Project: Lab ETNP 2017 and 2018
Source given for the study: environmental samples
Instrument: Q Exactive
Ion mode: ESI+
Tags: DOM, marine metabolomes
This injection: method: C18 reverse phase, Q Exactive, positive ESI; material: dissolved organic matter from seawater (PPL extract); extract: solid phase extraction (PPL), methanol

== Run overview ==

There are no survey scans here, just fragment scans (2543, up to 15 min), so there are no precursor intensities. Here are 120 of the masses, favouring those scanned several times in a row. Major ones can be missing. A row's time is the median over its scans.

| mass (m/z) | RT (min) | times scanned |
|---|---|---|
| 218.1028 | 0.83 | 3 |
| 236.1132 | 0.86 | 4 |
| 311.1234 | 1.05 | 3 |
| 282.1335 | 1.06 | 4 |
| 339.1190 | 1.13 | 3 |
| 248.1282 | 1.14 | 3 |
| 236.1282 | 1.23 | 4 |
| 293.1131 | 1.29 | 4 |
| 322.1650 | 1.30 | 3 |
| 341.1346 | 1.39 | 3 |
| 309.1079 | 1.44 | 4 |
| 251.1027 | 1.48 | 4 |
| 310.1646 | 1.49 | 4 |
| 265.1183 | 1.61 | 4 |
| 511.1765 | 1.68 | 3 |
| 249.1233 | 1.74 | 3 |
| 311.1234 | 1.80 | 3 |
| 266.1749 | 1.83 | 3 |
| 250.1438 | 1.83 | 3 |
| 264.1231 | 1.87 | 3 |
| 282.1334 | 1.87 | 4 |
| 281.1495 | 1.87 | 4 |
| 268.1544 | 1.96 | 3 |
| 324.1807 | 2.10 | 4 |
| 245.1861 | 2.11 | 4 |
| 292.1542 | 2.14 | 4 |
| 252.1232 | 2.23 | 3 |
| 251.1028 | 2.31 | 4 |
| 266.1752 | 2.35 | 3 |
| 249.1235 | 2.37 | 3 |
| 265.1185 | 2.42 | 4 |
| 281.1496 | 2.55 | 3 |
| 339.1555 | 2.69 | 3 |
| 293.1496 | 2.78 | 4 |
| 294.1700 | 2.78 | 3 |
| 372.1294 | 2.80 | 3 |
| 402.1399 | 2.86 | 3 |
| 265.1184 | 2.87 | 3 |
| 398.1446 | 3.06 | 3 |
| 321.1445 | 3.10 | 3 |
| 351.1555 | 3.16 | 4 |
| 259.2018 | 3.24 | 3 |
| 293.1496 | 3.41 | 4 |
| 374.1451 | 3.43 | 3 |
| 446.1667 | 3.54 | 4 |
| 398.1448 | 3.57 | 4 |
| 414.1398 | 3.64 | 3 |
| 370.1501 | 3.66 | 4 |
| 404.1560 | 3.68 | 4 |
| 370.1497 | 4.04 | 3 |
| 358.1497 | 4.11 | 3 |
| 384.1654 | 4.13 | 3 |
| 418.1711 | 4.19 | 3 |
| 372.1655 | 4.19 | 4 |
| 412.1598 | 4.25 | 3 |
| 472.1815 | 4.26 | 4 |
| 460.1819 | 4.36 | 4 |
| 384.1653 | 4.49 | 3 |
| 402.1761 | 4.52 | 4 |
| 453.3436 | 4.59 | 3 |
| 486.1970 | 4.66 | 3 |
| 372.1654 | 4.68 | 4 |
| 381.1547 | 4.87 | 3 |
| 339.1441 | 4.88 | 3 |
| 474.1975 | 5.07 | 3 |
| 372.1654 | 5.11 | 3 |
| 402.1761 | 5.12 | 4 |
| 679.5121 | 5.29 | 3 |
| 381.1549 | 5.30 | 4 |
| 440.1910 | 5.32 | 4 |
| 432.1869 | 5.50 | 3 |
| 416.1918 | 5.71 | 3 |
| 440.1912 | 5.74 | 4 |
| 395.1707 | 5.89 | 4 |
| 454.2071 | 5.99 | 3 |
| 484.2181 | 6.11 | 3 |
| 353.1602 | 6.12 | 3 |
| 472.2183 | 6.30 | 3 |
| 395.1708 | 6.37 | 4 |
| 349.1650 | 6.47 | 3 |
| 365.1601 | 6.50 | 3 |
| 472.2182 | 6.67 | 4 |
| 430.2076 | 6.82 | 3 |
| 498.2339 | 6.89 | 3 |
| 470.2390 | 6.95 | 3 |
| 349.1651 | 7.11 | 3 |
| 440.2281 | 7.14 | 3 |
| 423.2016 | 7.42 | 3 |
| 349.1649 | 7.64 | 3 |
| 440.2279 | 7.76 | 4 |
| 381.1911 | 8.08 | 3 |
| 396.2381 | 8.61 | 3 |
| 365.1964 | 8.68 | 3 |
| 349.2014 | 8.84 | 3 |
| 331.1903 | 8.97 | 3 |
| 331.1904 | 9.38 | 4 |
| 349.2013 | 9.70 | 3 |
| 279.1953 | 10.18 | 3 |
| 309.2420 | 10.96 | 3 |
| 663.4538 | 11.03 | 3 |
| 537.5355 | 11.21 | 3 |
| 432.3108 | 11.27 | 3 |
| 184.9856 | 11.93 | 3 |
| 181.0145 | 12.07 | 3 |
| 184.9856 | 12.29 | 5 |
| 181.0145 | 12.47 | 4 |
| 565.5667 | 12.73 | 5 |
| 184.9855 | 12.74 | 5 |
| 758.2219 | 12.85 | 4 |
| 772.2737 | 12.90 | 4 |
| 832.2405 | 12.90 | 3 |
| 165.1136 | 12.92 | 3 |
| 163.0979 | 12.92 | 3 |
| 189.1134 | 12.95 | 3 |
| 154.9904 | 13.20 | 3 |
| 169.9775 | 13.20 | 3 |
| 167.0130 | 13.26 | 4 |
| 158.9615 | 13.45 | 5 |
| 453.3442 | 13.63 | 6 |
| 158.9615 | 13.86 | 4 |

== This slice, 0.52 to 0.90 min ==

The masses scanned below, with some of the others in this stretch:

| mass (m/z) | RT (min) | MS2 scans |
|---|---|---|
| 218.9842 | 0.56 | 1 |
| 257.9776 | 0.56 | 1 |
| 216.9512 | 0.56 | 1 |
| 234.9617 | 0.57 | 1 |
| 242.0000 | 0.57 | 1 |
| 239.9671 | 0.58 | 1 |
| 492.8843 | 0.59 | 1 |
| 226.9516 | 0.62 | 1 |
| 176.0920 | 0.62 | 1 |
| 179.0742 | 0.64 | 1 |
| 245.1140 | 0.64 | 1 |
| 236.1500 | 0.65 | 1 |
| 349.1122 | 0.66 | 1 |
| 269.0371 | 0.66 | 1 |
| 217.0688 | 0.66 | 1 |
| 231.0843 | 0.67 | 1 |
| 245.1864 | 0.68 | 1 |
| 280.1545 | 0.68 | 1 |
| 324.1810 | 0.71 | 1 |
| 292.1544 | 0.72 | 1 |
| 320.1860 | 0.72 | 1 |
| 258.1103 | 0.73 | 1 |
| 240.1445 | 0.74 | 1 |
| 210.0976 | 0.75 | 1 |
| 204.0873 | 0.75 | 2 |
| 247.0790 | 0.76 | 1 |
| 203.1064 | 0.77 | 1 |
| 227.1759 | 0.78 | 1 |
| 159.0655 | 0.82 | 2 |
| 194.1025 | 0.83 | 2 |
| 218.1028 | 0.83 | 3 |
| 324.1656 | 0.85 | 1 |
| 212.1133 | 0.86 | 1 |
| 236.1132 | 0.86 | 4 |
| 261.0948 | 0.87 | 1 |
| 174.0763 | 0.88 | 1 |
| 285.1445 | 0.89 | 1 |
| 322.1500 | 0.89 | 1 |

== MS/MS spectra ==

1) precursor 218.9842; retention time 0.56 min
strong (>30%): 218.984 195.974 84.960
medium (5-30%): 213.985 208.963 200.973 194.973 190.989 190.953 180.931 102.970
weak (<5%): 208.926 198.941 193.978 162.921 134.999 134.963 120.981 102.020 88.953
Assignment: Reads as inorganic or metal-containing ion.

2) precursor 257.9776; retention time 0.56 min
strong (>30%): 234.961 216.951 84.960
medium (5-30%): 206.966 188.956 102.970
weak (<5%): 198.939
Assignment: Reads as inorganic or metal-containing ion.

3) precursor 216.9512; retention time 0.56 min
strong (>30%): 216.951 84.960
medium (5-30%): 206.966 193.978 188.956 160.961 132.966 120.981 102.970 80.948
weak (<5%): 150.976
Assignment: Reads as inorganic or metal-containing ion.

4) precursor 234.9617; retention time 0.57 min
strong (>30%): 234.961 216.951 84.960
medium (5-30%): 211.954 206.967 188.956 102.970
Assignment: Reads as inorganic or metal-containing ion.

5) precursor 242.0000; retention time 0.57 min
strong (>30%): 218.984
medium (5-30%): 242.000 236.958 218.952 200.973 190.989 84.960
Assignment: Reads as inorganic or metal-containing ion.

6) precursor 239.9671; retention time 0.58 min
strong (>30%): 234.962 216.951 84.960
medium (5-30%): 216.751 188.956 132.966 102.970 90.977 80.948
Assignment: Reads as inorganic or metal-containing ion.

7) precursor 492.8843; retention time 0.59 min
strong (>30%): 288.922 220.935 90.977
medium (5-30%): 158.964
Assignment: Reads as inorganic or metal-containing ion.

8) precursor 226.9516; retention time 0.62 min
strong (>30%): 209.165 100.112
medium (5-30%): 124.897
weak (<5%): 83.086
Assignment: Reads as salt cluster ion. A better scan would help confirm this.

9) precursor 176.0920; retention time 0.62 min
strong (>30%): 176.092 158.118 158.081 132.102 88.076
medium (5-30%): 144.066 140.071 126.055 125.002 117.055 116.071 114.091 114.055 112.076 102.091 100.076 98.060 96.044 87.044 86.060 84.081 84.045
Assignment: Likely formula C7H13NO4 ([M+H]+, ion C7H14NO4+).
Annotated peaks:
176.092: C7H14NO4+ precursor
158.081: C7H12NO3+
144.066: C6H10NO3+
140.071: C7H10NO2+
132.102: C6H14NO2+
126.055: C6H8NO2+
117.055: C5H9O3+
116.071: C5H10NO2+
114.091: C6H12NO+
114.055: C5H8NO2+
112.076: C6H10NO+
102.091: C5H12NO+
100.076: C5H10NO+
98.060: C5H8NO+
96.044: C5H6NO+
88.076: C4H10NO+
87.044: C4H7O2+
86.060: C4H8NO+
84.081: C5H10N+
84.045: C4H6NO+

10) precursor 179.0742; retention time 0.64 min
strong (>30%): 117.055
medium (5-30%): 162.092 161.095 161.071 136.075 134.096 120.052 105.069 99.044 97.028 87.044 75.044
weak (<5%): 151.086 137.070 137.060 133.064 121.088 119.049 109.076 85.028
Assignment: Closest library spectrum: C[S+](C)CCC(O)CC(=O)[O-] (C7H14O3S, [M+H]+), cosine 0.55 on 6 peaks; too weak to name it. Tentative formulas, best first: C7H15O3S+, score 0.10. Fragments with one fitting formula: 117.055 C5H9O3+, 105.069 C8H9+, 87.044 C4H7O2+, 75.044 C3H7O2+.

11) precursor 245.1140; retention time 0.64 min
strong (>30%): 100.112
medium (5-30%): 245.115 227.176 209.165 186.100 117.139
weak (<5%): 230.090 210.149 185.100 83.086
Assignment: [M+H]+ of C10H16N2O5, probably Palythine, COC1=C(NCC(=O)O)CC(O)(CO)CC1=N.
Structure candidates for C10H16N2O5 [M+H]+, most likely first:
Palythine, COC1=C(NCC(=O)O)CC(O)(CO)CC1=N: 72%
other: 28%
Annotated peaks:
245.115: C10H17N2O5+ precursor
100.112: C6H14N+
83.086: C6H11+

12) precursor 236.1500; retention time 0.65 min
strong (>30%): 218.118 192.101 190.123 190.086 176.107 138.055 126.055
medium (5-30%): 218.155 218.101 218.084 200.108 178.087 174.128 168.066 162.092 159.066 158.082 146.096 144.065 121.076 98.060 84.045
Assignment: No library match. No formula scored well. Fragments with one fitting formula: 174.128 C12H16N+, 121.076 C7H9N2+.

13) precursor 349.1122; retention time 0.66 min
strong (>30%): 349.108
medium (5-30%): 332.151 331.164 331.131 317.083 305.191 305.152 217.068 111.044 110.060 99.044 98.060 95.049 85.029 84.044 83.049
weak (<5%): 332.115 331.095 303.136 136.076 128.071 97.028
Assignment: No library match. No formula scored well. Fragments with one fitting formula: 136.076 C8H10NO+, 128.071 C6H10NO2+, 111.044 C6H7O2+, 110.060 C6H8NO+, 99.044 C5H7O2+, 98.060 C5H8NO+, 97.028 C5H5O2+, 95.049 C6H7O+, 85.029 C4H5O2+, 84.044 C4H6NO+, 83.049 C5H7O+.

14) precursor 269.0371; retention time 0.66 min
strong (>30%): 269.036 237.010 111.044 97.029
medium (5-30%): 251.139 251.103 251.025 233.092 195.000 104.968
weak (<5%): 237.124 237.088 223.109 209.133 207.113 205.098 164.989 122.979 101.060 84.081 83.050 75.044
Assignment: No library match. Tentative formulas, best first: C16H10ClO2+, score 0.10. Losses from the precursor: CH4O to 237.010.

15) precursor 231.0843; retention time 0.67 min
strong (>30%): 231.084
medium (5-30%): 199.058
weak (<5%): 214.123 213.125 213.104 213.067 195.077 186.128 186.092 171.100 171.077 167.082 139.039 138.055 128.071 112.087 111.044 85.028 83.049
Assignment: The ion is C8H16NaO6+. A better scan would help confirm this.

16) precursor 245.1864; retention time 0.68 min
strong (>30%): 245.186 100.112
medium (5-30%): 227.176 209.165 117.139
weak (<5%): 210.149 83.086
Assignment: Likely formula C12H24N2O3 ([M+H]+, ion C12H25N2O3+).
Structure candidates for C12H24N2O3 [M+H]+, most likely first:
6-(6-aminohexylamino)-6-oxohexanoic acid, NCCCCCCNC(=O)CCCCC(=O)O (in silico): 22%
other: 78%
Annotated peaks:
245.186: C12H25N2O3+ precursor
227.176: C12H23N2O2+
210.149: C12H20NO2+
209.165: C12H21N2O+
117.139: C6H17N2+
100.112: C6H14N+
83.086: C6H11+

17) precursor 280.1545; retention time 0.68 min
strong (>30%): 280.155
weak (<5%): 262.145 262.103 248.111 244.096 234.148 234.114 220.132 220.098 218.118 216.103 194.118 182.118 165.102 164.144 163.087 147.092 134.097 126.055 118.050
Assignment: Best ion formula, uncertain: C15H22NO4+.

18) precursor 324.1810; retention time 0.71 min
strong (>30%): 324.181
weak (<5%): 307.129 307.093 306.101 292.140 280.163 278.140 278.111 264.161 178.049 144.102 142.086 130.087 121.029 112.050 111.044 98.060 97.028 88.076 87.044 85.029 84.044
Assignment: Best ion formula, uncertain: C17H26NO5+. Another ion of the same compound would help confirm this.
Annotated peaks:
324.181: C17H26NO5+ precursor
278.140: C15H20NO4+
178.049: C9H8NO3+
144.102: C7H14NO2+
142.086: C7H12NO2+
130.087: C6H12NO2+
121.029: C7H5O2+
111.044: C6H7O2+
98.060: C5H8NO+
97.028: C5H5O2+
88.076: C4H10NO+
87.044: C4H7O2+
85.029: C4H5O2+
84.044: C4H6NO+

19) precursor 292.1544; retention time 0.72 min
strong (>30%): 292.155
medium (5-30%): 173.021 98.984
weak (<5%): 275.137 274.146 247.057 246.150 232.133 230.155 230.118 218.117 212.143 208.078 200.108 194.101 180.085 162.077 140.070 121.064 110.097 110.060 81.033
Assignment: Best ion formula, uncertain: C16H22NO4+.

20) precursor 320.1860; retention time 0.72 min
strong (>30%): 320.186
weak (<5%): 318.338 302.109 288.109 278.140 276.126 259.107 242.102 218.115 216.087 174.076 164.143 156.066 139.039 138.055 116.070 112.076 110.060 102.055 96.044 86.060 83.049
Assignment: Best ion formula, uncertain: C18H26NO4+.
Annotated peaks:
320.186: C18H26NO4+ precursor
174.076: C7H12NO4+
164.143: C11H18N+
156.066: C7H10NO3+
139.039: C7H7O3+
138.055: C7H8NO2+
116.070: C5H10NO2+
112.076: C6H10NO+
110.060: C6H8NO+
102.055: C4H8NO2+
96.044: C5H6NO+
86.060: C4H8NO+
83.049: C5H7O+

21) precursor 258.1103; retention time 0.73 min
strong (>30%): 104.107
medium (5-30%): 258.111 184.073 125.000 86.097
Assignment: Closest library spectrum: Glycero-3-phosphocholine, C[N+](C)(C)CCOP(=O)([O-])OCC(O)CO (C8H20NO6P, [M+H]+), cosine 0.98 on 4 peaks; too weak to name it. Tentative formulas, best first: C8H21NO6P+, score 0.71; C10H21KNO4+, score 0.17. Assuming C8H21NO6P+: fragments: 184.073 C5H15NO4P+, 125.000 C2H6O4P+, 104.107 C5H14NO+, 86.097 C5H12N+.

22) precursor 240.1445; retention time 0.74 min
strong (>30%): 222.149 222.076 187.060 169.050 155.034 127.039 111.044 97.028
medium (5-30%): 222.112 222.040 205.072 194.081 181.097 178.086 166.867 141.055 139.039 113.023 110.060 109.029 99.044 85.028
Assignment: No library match. No formula scored well.

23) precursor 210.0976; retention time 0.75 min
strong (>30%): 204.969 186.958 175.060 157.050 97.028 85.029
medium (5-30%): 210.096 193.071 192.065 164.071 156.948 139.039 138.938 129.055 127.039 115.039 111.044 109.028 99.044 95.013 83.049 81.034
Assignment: Likely formula C7H12O6 ([M+NH4]+, ion C7H16NO6+).
Annotated peaks:
210.096: C7H16NO6+ precursor
193.071: C7H13O6+
175.060: C7H11O5+
157.050: C7H9O4+
139.039: C7H7O3+
129.055: C6H9O3+
127.039: C6H7O3+
115.039: C5H7O3+
111.044: C6H7O2+
109.028: C6H5O2+
99.044: C5H7O2+
97.028: C5H5O2+
95.013: C5H3O2+
85.029: C4H5O2+
83.049: C5H7O+
81.034: C5H5O+

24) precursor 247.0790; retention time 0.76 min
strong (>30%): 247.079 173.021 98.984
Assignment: Best ion formula, uncertain: C8H16NaO7+.

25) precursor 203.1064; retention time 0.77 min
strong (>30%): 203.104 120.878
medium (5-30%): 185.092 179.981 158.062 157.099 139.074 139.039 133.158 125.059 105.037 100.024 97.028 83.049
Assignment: Best ion formula, uncertain: C13H15O2+. Another ion of the same compound would help confirm this.

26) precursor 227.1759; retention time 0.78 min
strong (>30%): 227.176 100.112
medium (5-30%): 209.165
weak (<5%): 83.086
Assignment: The ion is C12H23N2O2+.
Annotated peaks:
227.176: C12H23N2O2+ precursor
209.165: C12H21N2O+
100.112: C6H14N+

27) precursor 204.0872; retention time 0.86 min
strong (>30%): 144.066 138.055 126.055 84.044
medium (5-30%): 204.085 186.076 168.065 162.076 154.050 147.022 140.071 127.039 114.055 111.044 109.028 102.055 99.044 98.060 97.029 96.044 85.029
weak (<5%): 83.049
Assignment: The ion is C8H14NO5+.
Annotated peaks:
204.085: C8H14NO5+ precursor
186.076: C8H12NO4+
168.065: C8H10NO3+
162.076: C6H12NO4+
154.050: C7H8NO3+
144.066: C6H10NO3+
140.071: C7H10NO2+
138.055: C7H8NO2+
127.039: C6H7O3+
126.055: C6H8NO2+
114.055: C5H8NO2+
111.044: C6H7O2+
109.028: C6H5O2+
102.055: C4H8NO2+
99.044: C5H7O2+
98.060: C5H8NO+
97.029: C5H5O2+
96.044: C5H6NO+
85.029: C4H5O2+
84.044: C4H6NO+
83.049: C5H7O+

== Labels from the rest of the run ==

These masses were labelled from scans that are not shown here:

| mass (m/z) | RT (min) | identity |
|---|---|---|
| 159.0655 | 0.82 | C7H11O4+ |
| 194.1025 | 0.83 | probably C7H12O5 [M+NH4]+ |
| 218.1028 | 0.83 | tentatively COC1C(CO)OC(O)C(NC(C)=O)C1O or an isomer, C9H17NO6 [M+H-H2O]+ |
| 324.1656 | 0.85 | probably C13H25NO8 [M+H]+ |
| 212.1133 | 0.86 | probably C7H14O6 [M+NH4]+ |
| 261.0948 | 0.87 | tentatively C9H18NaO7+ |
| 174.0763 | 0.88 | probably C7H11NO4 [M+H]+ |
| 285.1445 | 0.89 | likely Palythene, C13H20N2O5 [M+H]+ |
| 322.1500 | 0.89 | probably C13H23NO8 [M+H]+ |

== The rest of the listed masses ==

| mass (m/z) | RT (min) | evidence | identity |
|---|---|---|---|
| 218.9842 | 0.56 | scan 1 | probably an inorganic or metal-containing ion |
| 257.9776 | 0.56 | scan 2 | probably an inorganic or metal-containing ion |
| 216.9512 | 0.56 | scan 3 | probably an inorganic or metal-containing ion |
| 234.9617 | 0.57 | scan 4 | probably an inorganic or metal-containing ion |
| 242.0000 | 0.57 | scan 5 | probably an inorganic or metal-containing ion |
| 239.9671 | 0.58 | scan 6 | probably an inorganic or metal-containing ion |
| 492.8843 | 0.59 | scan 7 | probably an inorganic or metal-containing ion |
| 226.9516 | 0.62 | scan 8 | probably a salt cluster ion |
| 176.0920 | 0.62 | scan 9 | probably C7H13NO4 [M+H]+ |
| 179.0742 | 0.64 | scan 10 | unassigned |
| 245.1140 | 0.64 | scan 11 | likely Palythine, C10H16N2O5 [M+H]+ |
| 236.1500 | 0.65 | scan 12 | unassigned |
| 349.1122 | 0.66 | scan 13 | unassigned |
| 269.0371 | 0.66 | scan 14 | unassigned |
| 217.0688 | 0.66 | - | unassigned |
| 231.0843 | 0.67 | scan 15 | probably C8H16NaO6+ |
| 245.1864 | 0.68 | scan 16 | probably C12H24N2O3 [M+H]+ |
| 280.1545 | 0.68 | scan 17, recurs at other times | tentatively C15H22NO4+ (perhaps background, or a peak's tail) |
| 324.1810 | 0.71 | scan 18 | tentatively C17H26NO5+ |
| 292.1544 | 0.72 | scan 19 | tentatively C16H22NO4+ |
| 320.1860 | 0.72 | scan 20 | tentatively C18H26NO4+ |
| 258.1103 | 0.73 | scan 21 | unassigned |
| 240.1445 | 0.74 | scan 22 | unassigned |
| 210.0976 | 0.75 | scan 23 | probably C7H12O6 [M+NH4]+ |
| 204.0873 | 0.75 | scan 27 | C8H14NO5+ |
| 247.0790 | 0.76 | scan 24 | tentatively C8H16NaO7+ |
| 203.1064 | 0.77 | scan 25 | tentatively C13H15O2+ |
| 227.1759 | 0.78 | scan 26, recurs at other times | C12H23N2O2+ (perhaps background, or a peak's tail) |
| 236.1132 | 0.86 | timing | probably [M+H]+ of the molecule that gives 218.1028 (tentatively COC1C(CO)OC(O)C(NC(C)=O)C1O or an isomer) |

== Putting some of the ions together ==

- At 0.83 min, 2 masses probably come from one molecule, tentatively COC1C(CO)OC(O)C(NC(C)=O)C1O or an isomer (C9H17NO6): 218.1028 [M+H-H2O]+ and 236.1132 [M+H]+.